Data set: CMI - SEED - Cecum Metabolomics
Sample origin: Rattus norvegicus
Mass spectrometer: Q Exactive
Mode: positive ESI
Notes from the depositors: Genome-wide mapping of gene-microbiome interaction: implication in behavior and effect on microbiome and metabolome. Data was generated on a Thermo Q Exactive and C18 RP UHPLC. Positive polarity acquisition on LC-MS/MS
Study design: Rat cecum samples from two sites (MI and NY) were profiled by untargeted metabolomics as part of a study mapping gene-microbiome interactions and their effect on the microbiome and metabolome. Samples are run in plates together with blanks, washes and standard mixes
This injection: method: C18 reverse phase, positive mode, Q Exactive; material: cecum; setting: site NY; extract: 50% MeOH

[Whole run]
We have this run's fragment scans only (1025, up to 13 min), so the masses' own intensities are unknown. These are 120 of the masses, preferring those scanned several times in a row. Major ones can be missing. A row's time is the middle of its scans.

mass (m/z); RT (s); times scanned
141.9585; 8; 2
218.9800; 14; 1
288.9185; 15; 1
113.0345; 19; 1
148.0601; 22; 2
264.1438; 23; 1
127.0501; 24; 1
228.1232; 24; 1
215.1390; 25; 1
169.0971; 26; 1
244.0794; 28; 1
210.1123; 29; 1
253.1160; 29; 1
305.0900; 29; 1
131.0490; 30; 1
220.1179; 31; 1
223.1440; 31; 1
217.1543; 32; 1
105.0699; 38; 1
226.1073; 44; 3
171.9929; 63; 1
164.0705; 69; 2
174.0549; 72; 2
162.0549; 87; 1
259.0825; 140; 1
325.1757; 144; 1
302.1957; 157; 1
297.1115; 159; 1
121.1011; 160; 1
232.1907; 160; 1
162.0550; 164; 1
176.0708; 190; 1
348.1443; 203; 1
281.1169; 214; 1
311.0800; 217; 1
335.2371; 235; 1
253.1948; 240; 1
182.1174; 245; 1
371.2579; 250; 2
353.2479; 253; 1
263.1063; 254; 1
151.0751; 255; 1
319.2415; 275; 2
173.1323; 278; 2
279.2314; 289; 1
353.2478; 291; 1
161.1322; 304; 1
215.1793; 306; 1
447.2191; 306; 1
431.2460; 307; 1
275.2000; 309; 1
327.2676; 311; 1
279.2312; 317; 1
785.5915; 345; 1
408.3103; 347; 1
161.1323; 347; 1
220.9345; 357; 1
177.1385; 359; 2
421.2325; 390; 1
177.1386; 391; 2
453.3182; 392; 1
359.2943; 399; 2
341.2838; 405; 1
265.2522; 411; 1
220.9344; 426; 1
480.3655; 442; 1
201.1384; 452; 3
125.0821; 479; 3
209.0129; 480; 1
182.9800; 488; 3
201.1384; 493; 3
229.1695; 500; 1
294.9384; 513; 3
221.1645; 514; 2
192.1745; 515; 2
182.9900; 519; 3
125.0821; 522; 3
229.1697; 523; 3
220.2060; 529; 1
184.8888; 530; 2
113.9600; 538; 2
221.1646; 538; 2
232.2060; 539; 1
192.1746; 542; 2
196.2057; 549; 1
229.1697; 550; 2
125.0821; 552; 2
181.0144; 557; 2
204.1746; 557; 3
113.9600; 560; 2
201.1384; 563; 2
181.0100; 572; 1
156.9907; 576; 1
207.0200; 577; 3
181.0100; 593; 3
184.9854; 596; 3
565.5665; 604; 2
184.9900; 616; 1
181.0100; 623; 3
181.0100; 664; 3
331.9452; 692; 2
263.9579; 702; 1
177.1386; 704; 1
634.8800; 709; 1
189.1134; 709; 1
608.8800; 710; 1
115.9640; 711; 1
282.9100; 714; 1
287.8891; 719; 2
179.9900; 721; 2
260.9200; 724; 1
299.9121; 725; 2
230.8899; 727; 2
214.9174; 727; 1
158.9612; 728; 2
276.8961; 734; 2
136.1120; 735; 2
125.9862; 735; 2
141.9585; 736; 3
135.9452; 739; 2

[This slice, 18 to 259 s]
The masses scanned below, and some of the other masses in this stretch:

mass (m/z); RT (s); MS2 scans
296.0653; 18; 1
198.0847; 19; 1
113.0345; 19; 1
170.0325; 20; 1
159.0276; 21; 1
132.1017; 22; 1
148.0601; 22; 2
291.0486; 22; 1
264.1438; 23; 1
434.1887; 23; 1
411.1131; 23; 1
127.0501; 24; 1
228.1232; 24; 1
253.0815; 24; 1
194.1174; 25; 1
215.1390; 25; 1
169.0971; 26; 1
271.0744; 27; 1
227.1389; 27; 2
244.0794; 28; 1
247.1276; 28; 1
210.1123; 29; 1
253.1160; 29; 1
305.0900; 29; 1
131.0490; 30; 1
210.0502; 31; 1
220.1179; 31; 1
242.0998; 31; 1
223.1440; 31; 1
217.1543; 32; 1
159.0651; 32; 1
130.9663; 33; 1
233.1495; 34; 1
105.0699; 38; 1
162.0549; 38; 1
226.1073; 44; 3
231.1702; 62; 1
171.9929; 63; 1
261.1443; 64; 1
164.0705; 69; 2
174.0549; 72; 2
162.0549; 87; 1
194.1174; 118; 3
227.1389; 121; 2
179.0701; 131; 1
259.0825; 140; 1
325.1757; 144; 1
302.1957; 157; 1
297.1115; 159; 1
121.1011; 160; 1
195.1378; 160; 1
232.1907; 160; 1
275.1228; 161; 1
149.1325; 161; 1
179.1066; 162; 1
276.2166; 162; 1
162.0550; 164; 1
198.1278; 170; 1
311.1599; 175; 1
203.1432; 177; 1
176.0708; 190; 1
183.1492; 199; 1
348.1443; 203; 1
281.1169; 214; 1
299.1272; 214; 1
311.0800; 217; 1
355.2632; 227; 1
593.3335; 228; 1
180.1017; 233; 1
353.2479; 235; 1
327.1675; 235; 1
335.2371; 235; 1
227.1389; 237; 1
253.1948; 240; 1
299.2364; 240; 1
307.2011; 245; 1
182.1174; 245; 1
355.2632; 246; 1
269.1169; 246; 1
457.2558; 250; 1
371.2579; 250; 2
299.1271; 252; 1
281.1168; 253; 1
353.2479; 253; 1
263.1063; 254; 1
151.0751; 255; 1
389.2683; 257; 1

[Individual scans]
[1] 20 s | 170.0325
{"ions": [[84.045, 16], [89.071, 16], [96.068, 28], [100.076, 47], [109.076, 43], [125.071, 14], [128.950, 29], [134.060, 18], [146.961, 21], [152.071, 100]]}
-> Reads as inorganic or metal-containing ion. This scan alone may not settle the call.

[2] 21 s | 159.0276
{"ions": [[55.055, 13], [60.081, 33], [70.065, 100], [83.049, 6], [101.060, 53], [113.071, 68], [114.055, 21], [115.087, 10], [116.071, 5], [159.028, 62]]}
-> Ion formula probably C5H4N4NaO+. Possibly formed in the source. Some main peaks are unassigned, so the spectrum may be mixed.

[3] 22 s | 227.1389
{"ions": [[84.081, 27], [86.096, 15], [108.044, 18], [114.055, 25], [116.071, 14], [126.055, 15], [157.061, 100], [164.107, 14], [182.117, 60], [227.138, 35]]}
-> [M+H]+ of C11H18N2O3, probably pentobarbital, CCCC(C)C1(CC)C(=O)NC(=O)NC1=O.
Assigned peaks:
  m/z 227.138 C11H19N2O3+ (precursor)
  m/z 182.117 C10H16NO2+ (CH3NO lost)
  m/z 164.107 C10H14NO+ (CH5NO2 lost)
  m/z 157.061 C6H9N2O3+ (piece *C1(CC)C(=O)NC(=O)NC1=O)
  m/z 126.055 C6H8NO2+
  m/z 116.071 C5H10NO2+
  m/z 114.055 C5H8NO2+
  m/z 108.044 C6H6NO+
  m/z 86.096 C5H12N+
  m/z 84.081 C5H10N+
Structure candidates for C11H18N2O3 [M+H]+, most likely first:
  pentobarbital, CCCC(C)C1(CC)C(=O)NC(=O)NC1=O 0.84
  none of these 0.16

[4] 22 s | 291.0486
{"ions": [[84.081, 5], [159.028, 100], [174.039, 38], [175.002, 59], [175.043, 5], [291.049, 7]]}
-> Ranked ion formulas (unconfirmed): C8H12N4O6P+, score 0.26. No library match.

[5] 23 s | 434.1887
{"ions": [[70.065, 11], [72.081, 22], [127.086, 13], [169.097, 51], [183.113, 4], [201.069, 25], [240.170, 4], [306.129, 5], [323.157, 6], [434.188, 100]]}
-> Ion formula probably C17H32N5O4S2+.
Assigned peaks:
  m/z 434.188 C17H32N5O4S2+ (precursor)
  m/z 323.157 C12H27N4O2S2+
  m/z 240.170 C12H22N3O2+
  m/z 201.069 C8H13N2O2S+
  m/z 183.113 C9H15N2O2+
  m/z 169.097 C8H13N2O2+
  m/z 127.086 C6H11N2O+
  m/z 72.081 C4H10N+
  m/z 70.065 C4H8N+

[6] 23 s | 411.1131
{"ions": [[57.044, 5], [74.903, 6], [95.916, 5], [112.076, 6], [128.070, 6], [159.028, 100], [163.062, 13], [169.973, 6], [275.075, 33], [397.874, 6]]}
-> Fragments with one fitting formula: 128.070 C6H10NO2+, 112.076 C6H10NO+. Formula: undetermined. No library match.

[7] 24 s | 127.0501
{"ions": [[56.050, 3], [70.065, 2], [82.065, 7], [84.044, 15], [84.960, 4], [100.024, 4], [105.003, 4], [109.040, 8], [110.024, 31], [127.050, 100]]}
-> [M+H]+ of C5H6N2O2, probably Thymine, Cc1cnc(O)nc1O. Class: Diazines.
Assigned peaks:
  m/z 127.050 C5H7N2O2+ (precursor)
  m/z 110.024 C5H4NO2+ (NH3 lost)
  m/z 109.040 C5H5N2O+ (H2O lost)
  m/z 84.044 C4H6NO+ (HNCO lost)
  m/z 56.050 C3H6N+ (C2HNO2 lost)
Structure candidates for C5H6N2O2 [M+H]+, most likely first:
  Thymine, Cc1cnc(O)nc1O 0.87
  none of these 0.13

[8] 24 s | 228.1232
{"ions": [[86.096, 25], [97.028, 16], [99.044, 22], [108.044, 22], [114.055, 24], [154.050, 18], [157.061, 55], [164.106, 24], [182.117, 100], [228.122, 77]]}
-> Ion C11H18NO4+, likely [M+H]+ of C11H17NO4; structure open.
Assigned peaks:
  m/z 228.122 C11H18NO4+ (precursor)
  m/z 182.117 C10H16NO2+ (CH2O2 lost)
  m/z 164.106 C10H14NO+ (CH2O2 + H2O lost)
  m/z 154.050 C7H8NO3+ (C4H10O lost)
  m/z 114.055 C5H8NO2+
  m/z 108.044 C6H6NO+
  m/z 99.044 C5H7O2+
  m/z 97.028 C5H5O2+
  m/z 86.096 C5H12N+
Structure candidates for C11H17NO4 [M+H]+, most likely first:
  CCC(C)C(NC(=O)C=CC(C)=O)C(=O)O (in silico) 0.15
  CC(=O)C=CC(=O)NC(CC(C)C)C(=O)O (in silico) 0.04
  none of these 0.81

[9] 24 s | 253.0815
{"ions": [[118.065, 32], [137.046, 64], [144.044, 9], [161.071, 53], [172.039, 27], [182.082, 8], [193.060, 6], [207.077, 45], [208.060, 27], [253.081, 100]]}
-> Ion formula C11H13N2O5+; adduct and structure open. This scan alone may not settle the call.
Assigned peaks:
  m/z 253.081 C11H13N2O5+ (precursor)
  m/z 208.060 C10H10NO4+ (CH3NO lost)
  m/z 207.077 C10H11N2O3+ (CH2O2 lost)
  m/z 193.060 C9H9N2O3+ (C2H4O2 lost)
  m/z 182.082 C9H12NO3+ (C2HNO2 lost)
  m/z 172.039 C10H6NO2+
  m/z 161.071 C9H9N2O+ (C2H4O4 lost)
  m/z 144.044 C9H6NO+
  m/z 118.065 C8H8N+

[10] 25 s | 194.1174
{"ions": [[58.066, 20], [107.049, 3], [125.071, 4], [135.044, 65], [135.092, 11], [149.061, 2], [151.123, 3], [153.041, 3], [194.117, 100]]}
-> Tentatively (4-carboxyphenyl)methyl-trimethylazanium, C[N+](C)(C)Cc1ccc(C(=O)O)cc1 (C11H16NO2, [M]+).
Assigned peaks:
  m/z 194.117 C11H16NO2+ (precursor)
  m/z 135.044 C8H7O2+ (C3H9N lost)
  m/z 107.049 C7H7O+ (C4H9NO lost)
  m/z 58.066 C3H8N+
Structure candidates for C11H16NO2 [M]+, most likely first:
  (4-carboxyphenyl)methyl-trimethylazanium, C[N+](C)(C)Cc1ccc(C(=O)O)cc1 0.56
  (3-carboxyphenyl)methyl-trimethylazanium, C[N+](C)(C)Cc1cccc(C(=O)O)c1 0.06
  none of these 0.38

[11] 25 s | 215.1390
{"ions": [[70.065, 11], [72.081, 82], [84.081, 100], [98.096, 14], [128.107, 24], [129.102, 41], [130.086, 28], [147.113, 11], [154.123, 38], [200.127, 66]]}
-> Ion C10H19N2O3+, likely [M+H]+ of C10H18N2O3; structure open.
Assigned peaks:
  m/z 154.123 C9H16NO+ (CH3NO2 lost)
  m/z 147.113 C6H15N2O2+ (C4H4O lost)
  m/z 130.086 C6H12NO2+ (C4H7NO lost)
  m/z 129.102 C6H13N2O+ (C4H6O2 lost)
  m/z 128.107 C7H14NO+ (C3H5NO2 lost)
  m/z 98.096 C6H12N+
  m/z 84.081 C5H10N+
  m/z 72.081 C4H10N+
  m/z 70.065 C4H8N+

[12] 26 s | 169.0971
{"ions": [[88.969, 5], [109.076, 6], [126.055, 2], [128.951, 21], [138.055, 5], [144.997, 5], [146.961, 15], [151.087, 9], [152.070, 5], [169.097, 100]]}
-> Ion formula probably C8H13N2O2+.

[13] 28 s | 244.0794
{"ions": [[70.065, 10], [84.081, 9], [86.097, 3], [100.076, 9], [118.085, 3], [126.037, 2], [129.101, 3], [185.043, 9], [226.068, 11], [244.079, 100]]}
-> Ion formula probably C8H15NNaO6+.
Assigned peaks:
  m/z 244.079 C8H15NNaO6+ (precursor)
  m/z 226.068 C8H13NNaO5+ (H2O lost)
  m/z 185.043 C8H9O5+
  m/z 118.085 C5H12NO2+
  m/z 100.076 C5H10NO+
  m/z 86.097 C5H12N+
  m/z 84.081 C5H10N+
  m/z 70.065 C4H8N+

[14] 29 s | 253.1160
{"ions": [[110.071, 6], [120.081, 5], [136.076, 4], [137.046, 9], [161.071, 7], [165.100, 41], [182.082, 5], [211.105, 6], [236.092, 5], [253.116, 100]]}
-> [M+Na]+ of C10H18N2O4, probably N,N'-Diacetyl-lysine, CC(=O)NCCCCC(NC(C)=O)C(=O)O. This scan alone may not settle the call.
Assigned peaks:
  m/z 253.116 C10H18N2NaO4+ (precursor)
  m/z 211.105 C8H16N2NaO3+ (C2H2O lost)
  m/z 182.082 C9H12NO3+
  m/z 165.100 C7H14N2NaO+ (C3H4O3 lost)
  m/z 161.071 C9H9N2O+
  m/z 136.076 C8H10NO+
  m/z 120.081 C8H10N+
Structure candidates for C10H18N2O4 [M+Na]+, most likely first:
  N,N'-Diacetyl-lysine, CC(=O)NCCCCC(NC(C)=O)C(=O)O 0.70
  none of these 0.30

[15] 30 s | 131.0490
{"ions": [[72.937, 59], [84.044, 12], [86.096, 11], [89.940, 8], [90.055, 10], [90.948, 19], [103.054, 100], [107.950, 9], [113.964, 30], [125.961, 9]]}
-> Neutral losses: CO to 103.054. Fragments with one fitting formula: 103.054 C8H7+. Formula: undetermined. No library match.

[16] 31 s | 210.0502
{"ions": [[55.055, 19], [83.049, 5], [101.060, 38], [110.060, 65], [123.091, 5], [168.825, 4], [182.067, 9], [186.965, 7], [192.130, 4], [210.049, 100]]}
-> Fragments with one fitting formula: 110.060 C6H8NO+, 83.049 C5H7O+, 55.055 C4H7+. Formula: undetermined. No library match.

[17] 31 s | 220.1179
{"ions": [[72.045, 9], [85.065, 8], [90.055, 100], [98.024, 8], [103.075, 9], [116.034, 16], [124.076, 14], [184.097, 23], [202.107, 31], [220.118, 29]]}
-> [M+H]+ of pantothenic acid (C9H17NO5); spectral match. CC(C)(CO)C(O)C(=O)NCCC(=O)O.
Assigned peaks:
  m/z 220.118 C9H18NO5+ (precursor)
  m/z 202.107 C9H16NO4+ (H2O lost)
  m/z 184.097 C9H14NO3+ (2 H2O lost)
  m/z 124.076 C7H10NO+
  m/z 116.034 C4H6NO3+ (piece *C(=O)NCCC(=O)O)
  m/z 103.075 C5H11O2+ (piece *C(O)C(C)(C)CO)
  m/z 98.024 C4H4NO2+
  m/z 90.055 C3H8NO2+
  m/z 85.065 C5H9O+
  m/z 72.045 C3H6NO+

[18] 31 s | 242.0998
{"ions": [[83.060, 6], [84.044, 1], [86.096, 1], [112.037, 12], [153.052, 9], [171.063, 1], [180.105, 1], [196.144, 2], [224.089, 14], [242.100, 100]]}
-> Elutes with scan 17, and together they fit one molecule, C9H17NO5, as [M+H]+ there and [M+Na]+ here. [M+Na]+ of C9H17NO5, probably pantothenic acid, CC(C)(CO)C(O)C(=O)NCCC(=O)O. Class: Organooxygen compounds.
Assigned peaks:
  m/z 242.100 C9H17NNaO5+ (precursor)
  m/z 224.089 C9H15NNaO4+ (H2O lost)
  m/z 171.063 C6H12NaO4+ (C3H5NO lost)
  m/z 153.052 C6H10NaO3+ (C3H7NO2 lost)
  m/z 112.037 C3H7NNaO2+
  m/z 86.096 C5H12N+
  m/z 84.044 C4H6NO+
Structure candidates for C9H17NO5 [M+Na]+, most likely first:
  pantothenic acid, CC(C)(CO)C(O)C(=O)NCCC(=O)O 0.87
  none of these 0.13

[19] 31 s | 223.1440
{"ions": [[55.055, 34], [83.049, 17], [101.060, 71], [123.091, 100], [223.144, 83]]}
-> Ion formula probably C12H19N2O2+.
Assigned peaks:
  m/z 223.144 C12H19N2O2+ (precursor)
  m/z 123.091 C7H11N2+
  m/z 101.060 C5H9O2+
  m/z 83.049 C5H7O+
  m/z 55.055 C4H7+

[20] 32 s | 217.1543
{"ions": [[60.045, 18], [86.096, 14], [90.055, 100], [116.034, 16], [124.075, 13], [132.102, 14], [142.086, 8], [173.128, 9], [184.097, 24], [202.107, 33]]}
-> Ion C10H21N2O3+, likely [M+H]+ of C10H20N2O3; structure open. Class: Carboxylic acids and derivatives. This scan alone may not settle the call.
Assigned peaks:
  m/z 173.128 C8H17N2O2+ (C2H4O lost)
  m/z 142.086 C7H12NO2+ (C3H9NO lost)
  m/z 132.102 C6H14NO2+ (C4H7NO lost)
  m/z 124.075 C7H10NO+
  m/z 116.034 C4H6NO3+
  m/z 90.055 C3H8NO2+
  m/z 86.096 C5H12N+
  m/z 60.045 C2H6NO+

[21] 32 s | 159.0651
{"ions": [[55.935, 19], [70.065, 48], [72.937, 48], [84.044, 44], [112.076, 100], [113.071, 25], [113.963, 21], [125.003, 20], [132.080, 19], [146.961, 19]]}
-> Fragments with one fitting formula: 113.071 C5H9N2O+, 84.044 C4H6NO+. Formula: undetermined. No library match.

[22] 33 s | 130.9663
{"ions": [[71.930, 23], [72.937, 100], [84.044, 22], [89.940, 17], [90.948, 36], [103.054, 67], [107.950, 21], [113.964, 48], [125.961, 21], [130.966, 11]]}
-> Probably not a sample metabolite as such: iron adduct ion, FeC2H5NO2+.

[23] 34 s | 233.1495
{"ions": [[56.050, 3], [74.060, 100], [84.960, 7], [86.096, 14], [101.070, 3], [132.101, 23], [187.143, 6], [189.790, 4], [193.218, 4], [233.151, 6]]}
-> Ion C10H21N2O4+, likely [M+H]+ of C10H20N2O4; structure open.
Assigned peaks:
  m/z 233.151 C10H21N2O4+ (precursor)
  m/z 187.143 C9H19N2O2+ (CH2O2 lost)
  m/z 132.101 C6H14NO2+
  m/z 86.096 C5H12N+
  m/z 74.060 C3H8NO+

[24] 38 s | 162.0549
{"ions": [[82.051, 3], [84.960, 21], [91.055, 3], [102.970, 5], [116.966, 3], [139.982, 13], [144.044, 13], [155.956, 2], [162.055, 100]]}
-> Ion formula C9H8NO2+; adduct and structure open.

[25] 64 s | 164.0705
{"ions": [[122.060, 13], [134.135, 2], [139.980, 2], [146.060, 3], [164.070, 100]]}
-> Ion C9H10NO2+, likely [M+H]+ of C9H9NO2; structure open.
Assigned peaks:
  m/z 164.070 C9H10NO2+ (precursor)
  m/z 146.060 C9H8NO+ (H2O lost)
  m/z 122.060 C7H8NO+ (C2H2O lost)
Structure candidates for C9H9NO2 [M+H]+, most likely first:
  O=C1CCc2cccc(O)c2N1 0.22
  O=C1CCc2cc(O)ccc2N1 0.11
  N-(3-methylidene-6-oxocyclohexa-1,4-dien-1-yl)acetamide, C=C1C=CC(=O)C(NC(C)=O)=C1 0.09
  none of these 0.58

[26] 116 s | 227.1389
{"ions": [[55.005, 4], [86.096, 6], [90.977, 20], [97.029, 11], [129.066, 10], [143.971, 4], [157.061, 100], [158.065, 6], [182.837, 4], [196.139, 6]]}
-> Ion C11H19N2O3+, likely [M+H]+ of C11H18N2O3; structure open. Class: Azolidines.
Assigned peaks:
  m/z 157.061 C6H9N2O3+ (C5H10 lost)
  m/z 129.066 C5H9N2O2+ (C6H10O lost)
  m/z 97.029 C5H5O2+
  m/z 86.096 C5H12N+

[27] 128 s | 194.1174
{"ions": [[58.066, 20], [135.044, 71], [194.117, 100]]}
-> Ion C11H16NO2+, likely [M+H]+ of C11H15NO2; structure open.
Assigned peaks:
  m/z 194.117 C11H16NO2+ (precursor)
  m/z 135.044 C8H7O2+ (C3H9N lost)
  m/z 58.066 C3H8N+
Structure candidates for C11H15NO2 [M+H]+, most likely first:
  1,3-Benzodioxolylbutanamine, CCC(N)Cc1ccc2c(c1)OCO2 0.23
  3-[[ethyl(methyl)amino]methyl]benzoic acid, CCN(C)Cc1cccc(C(=O)O)c1 0.04
  none of these 0.73

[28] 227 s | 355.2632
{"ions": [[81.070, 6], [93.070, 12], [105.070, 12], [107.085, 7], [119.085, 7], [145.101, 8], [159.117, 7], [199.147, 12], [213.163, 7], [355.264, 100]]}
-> Ion formula C24H35O2+; adduct and structure open.
Assigned peaks:
  m/z 355.264 C24H35O2+ (precursor)
  m/z 213.163 C16H21+
  m/z 199.147 C15H19+
  m/z 159.117 C12H15+
  m/z 145.101 C11H13+
  m/z 119.085 C9H11+
  m/z 107.085 C8H11+
  m/z 105.070 C8H9+
  m/z 93.070 C7H9+
  m/z 81.070 C6H9+

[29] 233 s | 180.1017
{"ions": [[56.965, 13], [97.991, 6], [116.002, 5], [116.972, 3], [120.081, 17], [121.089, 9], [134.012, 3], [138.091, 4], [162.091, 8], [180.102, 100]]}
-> Ion formula C10H14NO2+; adduct and structure open.
Assigned peaks:
  m/z 180.102 C10H14NO2+ (precursor)
  m/z 162.091 C10H12NO+ (H2O lost)
  m/z 138.091 C8H12NO+ (C2H2O lost)
  m/z 121.089 C8H11N+•
  m/z 120.081 C8H10N+ (C2H4O2 lost)

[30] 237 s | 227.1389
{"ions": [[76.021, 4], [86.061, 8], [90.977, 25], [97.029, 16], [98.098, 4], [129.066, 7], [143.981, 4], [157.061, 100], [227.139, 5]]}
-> Ion C11H19N2O3+, likely [M+H]+ of C11H18N2O3; structure open.
Assigned peaks:
  m/z 227.139 C11H19N2O3+ (precursor)
  m/z 157.061 C6H9N2O3+ (C5H10 lost)
  m/z 129.066 C5H9N2O2+ (C6H10O lost)
  m/z 97.029 C5H5O2+
  m/z 86.061 C4H8NO+

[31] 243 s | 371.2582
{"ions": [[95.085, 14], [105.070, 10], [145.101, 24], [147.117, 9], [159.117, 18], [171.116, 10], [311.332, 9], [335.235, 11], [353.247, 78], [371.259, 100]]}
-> Ion formula C24H35O3+; adduct and structure open. Class: Steroids and steroid derivatives.
Assigned peaks:
  m/z 371.259 C24H35O3+ (precursor)
  m/z 353.247 C24H33O2+ (H2O lost)
  m/z 171.116 C13H15+
  m/z 159.117 C12H15+
  m/z 147.117 C11H15+
  m/z 145.101 C11H13+
  m/z 105.070 C8H9+
  m/z 95.085 C7H11+

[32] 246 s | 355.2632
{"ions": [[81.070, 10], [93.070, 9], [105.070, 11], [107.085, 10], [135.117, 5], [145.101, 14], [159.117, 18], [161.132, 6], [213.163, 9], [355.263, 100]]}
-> Ion formula C24H35O2+; adduct and structure open.
Assigned peaks:
  m/z 355.263 C24H35O2+ (precursor)
  m/z 213.163 C16H21+
  m/z 161.132 C12H17+
  m/z 159.117 C12H15+
  m/z 145.101 C11H13+
  m/z 135.117 C10H15+
  m/z 107.085 C8H11+
  m/z 105.070 C8H9+
  m/z 93.070 C7H9+
  m/z 81.070 C6H9+
Structure candidates for C24H38O4 [M+H-2H2O]+, most likely first:
  Apocholic acid, CC(CCC(=O)O)C1CCC2=C3CCC4CC(O)CCC4(C)C3CC(O)C21C 0.33
  CC(CCC(=O)O)C1CCC2C3C(O)CC4CCC=CC4(C)C3CC(O)C12C 0.11
  none of these 0.56

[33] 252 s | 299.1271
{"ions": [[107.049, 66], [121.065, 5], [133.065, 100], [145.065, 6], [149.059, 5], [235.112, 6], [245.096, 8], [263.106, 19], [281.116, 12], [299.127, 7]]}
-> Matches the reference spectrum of Enterolactone. Formula C18H18O4, ion [M+H]+, structure O=C1OCC(Cc2cccc(O)c2)C1Cc1cccc(O)c1. Regioisomers cannot be ruled out by MS2.
Assigned peaks:
  m/z 299.127 C18H19O4+ (precursor)
  m/z 281.116 C18H17O3+ (H2O lost)
  m/z 263.106 C18H15O2+ (2 H2O lost)
  m/z 245.096 C18H13O+ (3 H2O lost)
  m/z 235.112 C17H15O+ (CH2O2 + H2O lost)
  m/z 149.059 C9H9O2+
  m/z 145.065 C10H9O+
  m/z 133.065 C9H9O+
  m/z 121.065 C8H9O+
  m/z 107.049 C7H7O+ (piece *Cc1cccc(O)c1)

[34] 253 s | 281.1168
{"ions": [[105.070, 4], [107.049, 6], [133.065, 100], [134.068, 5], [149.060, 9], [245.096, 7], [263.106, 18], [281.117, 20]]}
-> Elutes with scan 33, and together they fit one molecule, C18H18O4, as [M+H]+ there and [M+H-H2O]+ here. That would make the ion C18H17O3+.
Assigned peaks:
  m/z 281.117 C18H17O3+ (precursor)
  m/z 263.106 C18H15O2+ (H2O lost)
  m/z 245.096 C18H13O+ (2 H2O lost)
  m/z 149.060 C9H9O2+
  m/z 133.065 C9H9O+
  m/z 107.049 C7H7O+

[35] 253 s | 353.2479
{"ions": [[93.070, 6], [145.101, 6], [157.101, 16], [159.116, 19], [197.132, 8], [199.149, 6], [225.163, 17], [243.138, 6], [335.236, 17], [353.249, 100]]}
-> Ion formula C24H33O2+; adduct and structure open. Possibly formed in the source.
Assigned peaks:
  m/z 353.249 C24H33O2+ (precursor)
  m/z 335.236 C24H31O+ (H2O lost)
  m/z 243.138 C16H19O2+
  m/z 225.163 C17H21+
  m/z 199.149 C15H19+
  m/z 197.132 C15H17+
  m/z 159.116 C12H15+
  m/z 157.101 C12H13+
  m/z 145.101 C11H13+
  m/z 93.070 C7H9+

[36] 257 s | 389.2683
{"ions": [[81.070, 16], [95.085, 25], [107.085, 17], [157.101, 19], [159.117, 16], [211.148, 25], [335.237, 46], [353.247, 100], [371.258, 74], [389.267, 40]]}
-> C24H40O6, seen as [M+H-2H2O]+. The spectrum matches 3alpha,6beta,7beta,12alpha-Tetrahydroxy-5beta-cholan-24-oic Acid, OC(=O)CCC(C)C1CCC2C3C(O)C(O)C4CC(O)CCC4(C)C3CC(O)C12C (MSI level 2). Could also be 2b-Hydroxycholate (CC(CCC(=O)O)C1CCC2C3C(O)CC4CC(O)C(O)CC4(C)C3CC(O)C12C).
Assigned peaks:
  m/z 389.267 C24H37O4+ (precursor)
  m/z 371.258 C24H35O3+ (H2O lost)
  m/z 353.247 C24H33O2+ (2 H2O lost)
  m/z 335.237 C24H31O+ (3 H2O lost)
  m/z 211.148 C16H19+
  m/z 159.117 C12H15+
  m/z 157.101 C12H13+
  m/z 107.085 C8H11+
  m/z 95.085 C7H11+

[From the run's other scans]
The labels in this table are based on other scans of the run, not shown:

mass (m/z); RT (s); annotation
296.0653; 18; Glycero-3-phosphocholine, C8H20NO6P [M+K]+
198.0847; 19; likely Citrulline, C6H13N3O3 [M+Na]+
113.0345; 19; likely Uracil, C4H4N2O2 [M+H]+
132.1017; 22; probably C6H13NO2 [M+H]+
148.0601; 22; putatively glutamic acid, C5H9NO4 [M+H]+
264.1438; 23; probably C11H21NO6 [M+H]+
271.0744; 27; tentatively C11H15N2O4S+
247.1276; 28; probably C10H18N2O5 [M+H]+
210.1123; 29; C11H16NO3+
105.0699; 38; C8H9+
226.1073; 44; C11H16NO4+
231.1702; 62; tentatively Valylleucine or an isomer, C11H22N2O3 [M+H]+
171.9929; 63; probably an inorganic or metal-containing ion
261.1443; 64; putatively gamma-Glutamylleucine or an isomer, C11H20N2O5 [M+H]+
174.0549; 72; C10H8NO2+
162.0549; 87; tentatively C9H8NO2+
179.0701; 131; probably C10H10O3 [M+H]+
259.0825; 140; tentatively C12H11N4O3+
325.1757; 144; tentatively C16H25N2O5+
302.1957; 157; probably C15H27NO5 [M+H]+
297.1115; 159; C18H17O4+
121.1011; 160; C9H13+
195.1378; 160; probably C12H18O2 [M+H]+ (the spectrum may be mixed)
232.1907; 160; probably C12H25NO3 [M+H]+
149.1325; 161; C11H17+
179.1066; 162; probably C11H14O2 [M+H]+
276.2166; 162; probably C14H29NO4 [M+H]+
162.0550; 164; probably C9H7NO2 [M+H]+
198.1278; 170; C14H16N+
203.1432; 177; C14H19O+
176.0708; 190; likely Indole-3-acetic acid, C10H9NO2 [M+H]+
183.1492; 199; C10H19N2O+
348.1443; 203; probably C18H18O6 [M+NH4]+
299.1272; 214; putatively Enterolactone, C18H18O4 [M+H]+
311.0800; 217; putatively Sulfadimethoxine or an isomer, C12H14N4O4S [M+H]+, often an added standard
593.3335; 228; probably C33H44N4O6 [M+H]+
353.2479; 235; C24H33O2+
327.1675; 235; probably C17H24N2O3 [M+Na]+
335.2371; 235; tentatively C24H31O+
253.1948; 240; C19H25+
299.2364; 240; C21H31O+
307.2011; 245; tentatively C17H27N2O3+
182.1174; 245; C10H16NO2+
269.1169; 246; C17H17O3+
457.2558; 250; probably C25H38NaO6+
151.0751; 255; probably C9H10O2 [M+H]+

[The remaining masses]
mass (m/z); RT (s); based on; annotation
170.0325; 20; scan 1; probably an inorganic or metal-containing ion
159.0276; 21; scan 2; tentatively C5H4N4NaO+ (the spectrum may be mixed)
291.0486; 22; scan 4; unlabelled
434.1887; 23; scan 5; tentatively C17H32N5O4S2+
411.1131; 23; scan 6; unlabelled
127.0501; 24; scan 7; likely Thymine, C5H6N2O2 [M+H]+
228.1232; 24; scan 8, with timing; probably [M+H-2H2O]+ of the molecule that gives 264.1438 (C11H21NO6)
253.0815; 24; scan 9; probably C11H13N2O5+
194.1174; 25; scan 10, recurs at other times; tentatively (4-carboxyphenyl)methyl-trimethylazanium, C11H16NO2 [M]+, usually a lab contaminant (perhaps background, or a peak's tail)
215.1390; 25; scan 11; probably C10H18N2O3 [M+H]+
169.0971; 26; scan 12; tentatively C8H13N2O2+
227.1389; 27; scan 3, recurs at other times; likely pentobarbital, C11H18N2O3 [M+H]+ (perhaps background, or a peak's tail)
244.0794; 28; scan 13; tentatively C8H15NNaO6+
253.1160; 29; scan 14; likely N,N'-Diacetyl-lysine, C10H18N2O4 [M+Na]+
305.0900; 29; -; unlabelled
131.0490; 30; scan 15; unlabelled
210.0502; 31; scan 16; unlabelled
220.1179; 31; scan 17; putatively pantothenic acid, C9H17NO5 [M+H]+
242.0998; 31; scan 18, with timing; probably [M+Na]+ of the molecule that gives 220.1179 (putatively pantothenic acid)
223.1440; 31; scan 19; tentatively C12H19N2O2+
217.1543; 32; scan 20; probably C10H20N2O3 [M+H]+
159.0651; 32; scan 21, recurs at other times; unlabelled (perhaps background, or a peak's tail)
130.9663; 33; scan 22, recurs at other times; probably an iron adduct ion (perhaps background, or a peak's tail)
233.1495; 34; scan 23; probably C10H20N2O4 [M+H]+
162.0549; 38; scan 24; probably C9H8NO2+
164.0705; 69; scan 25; probably C9H9NO2 [M+H]+
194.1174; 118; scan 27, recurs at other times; probably C11H15NO2 [M+H]+ (perhaps background, or a peak's tail)
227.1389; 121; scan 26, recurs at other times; probably C11H18N2O3 [M+H]+ (perhaps background, or a peak's tail)
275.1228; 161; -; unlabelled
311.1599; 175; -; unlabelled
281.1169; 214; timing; probably [M+H-H2O]+ of the molecule that gives 299.1272 (putatively Enterolactone)
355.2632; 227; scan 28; C24H35O2+
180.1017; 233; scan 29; C10H14NO2+
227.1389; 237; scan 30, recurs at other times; probably C11H18N2O3 [M+H]+ (perhaps background, or a peak's tail)
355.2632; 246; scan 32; C24H35O2+
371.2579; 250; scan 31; C24H35O3+
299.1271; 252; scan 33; putatively Enterolactone, C18H18O4 [M+H]+
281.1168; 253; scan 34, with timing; probably [M+H-H2O]+ of the molecule that gives 299.1271 (putatively Enterolactone)
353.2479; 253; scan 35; C24H33O2+
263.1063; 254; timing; probably [M+H-2H2O]+ of the molecule that gives 299.1271 (putatively Enterolactone)
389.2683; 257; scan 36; putatively 3alpha,6beta,7beta,12alpha-Tetrahydroxy-5beta-cholan-24-oic Acid or an isomer, C24H40O6 [M+H-2H2O]+

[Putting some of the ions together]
- At 23 s, 2 masses probably come from one molecule, C11H21NO6: 264.1438 [M+H]+ and 228.1232 [M+H-2H2O]+.
- At 31 s, 2 masses probably come from one molecule, putatively pantothenic acid (C9H17NO5): 220.1179 [M+H]+ and 242.0998 [M+Na]+.
- At 214 s, 2 masses probably come from one molecule, putatively Enterolactone (C18H18O4): 299.1272 [M+H]+ and 281.1169 [M+H-H2O]+.
- At 252 s, 3 masses probably come from one molecule, putatively Enterolactone (C18H18O4): 299.1271 [M+H]+, 281.1168 [M+H-H2O]+ and 263.1063 [M+H-2H2O]+.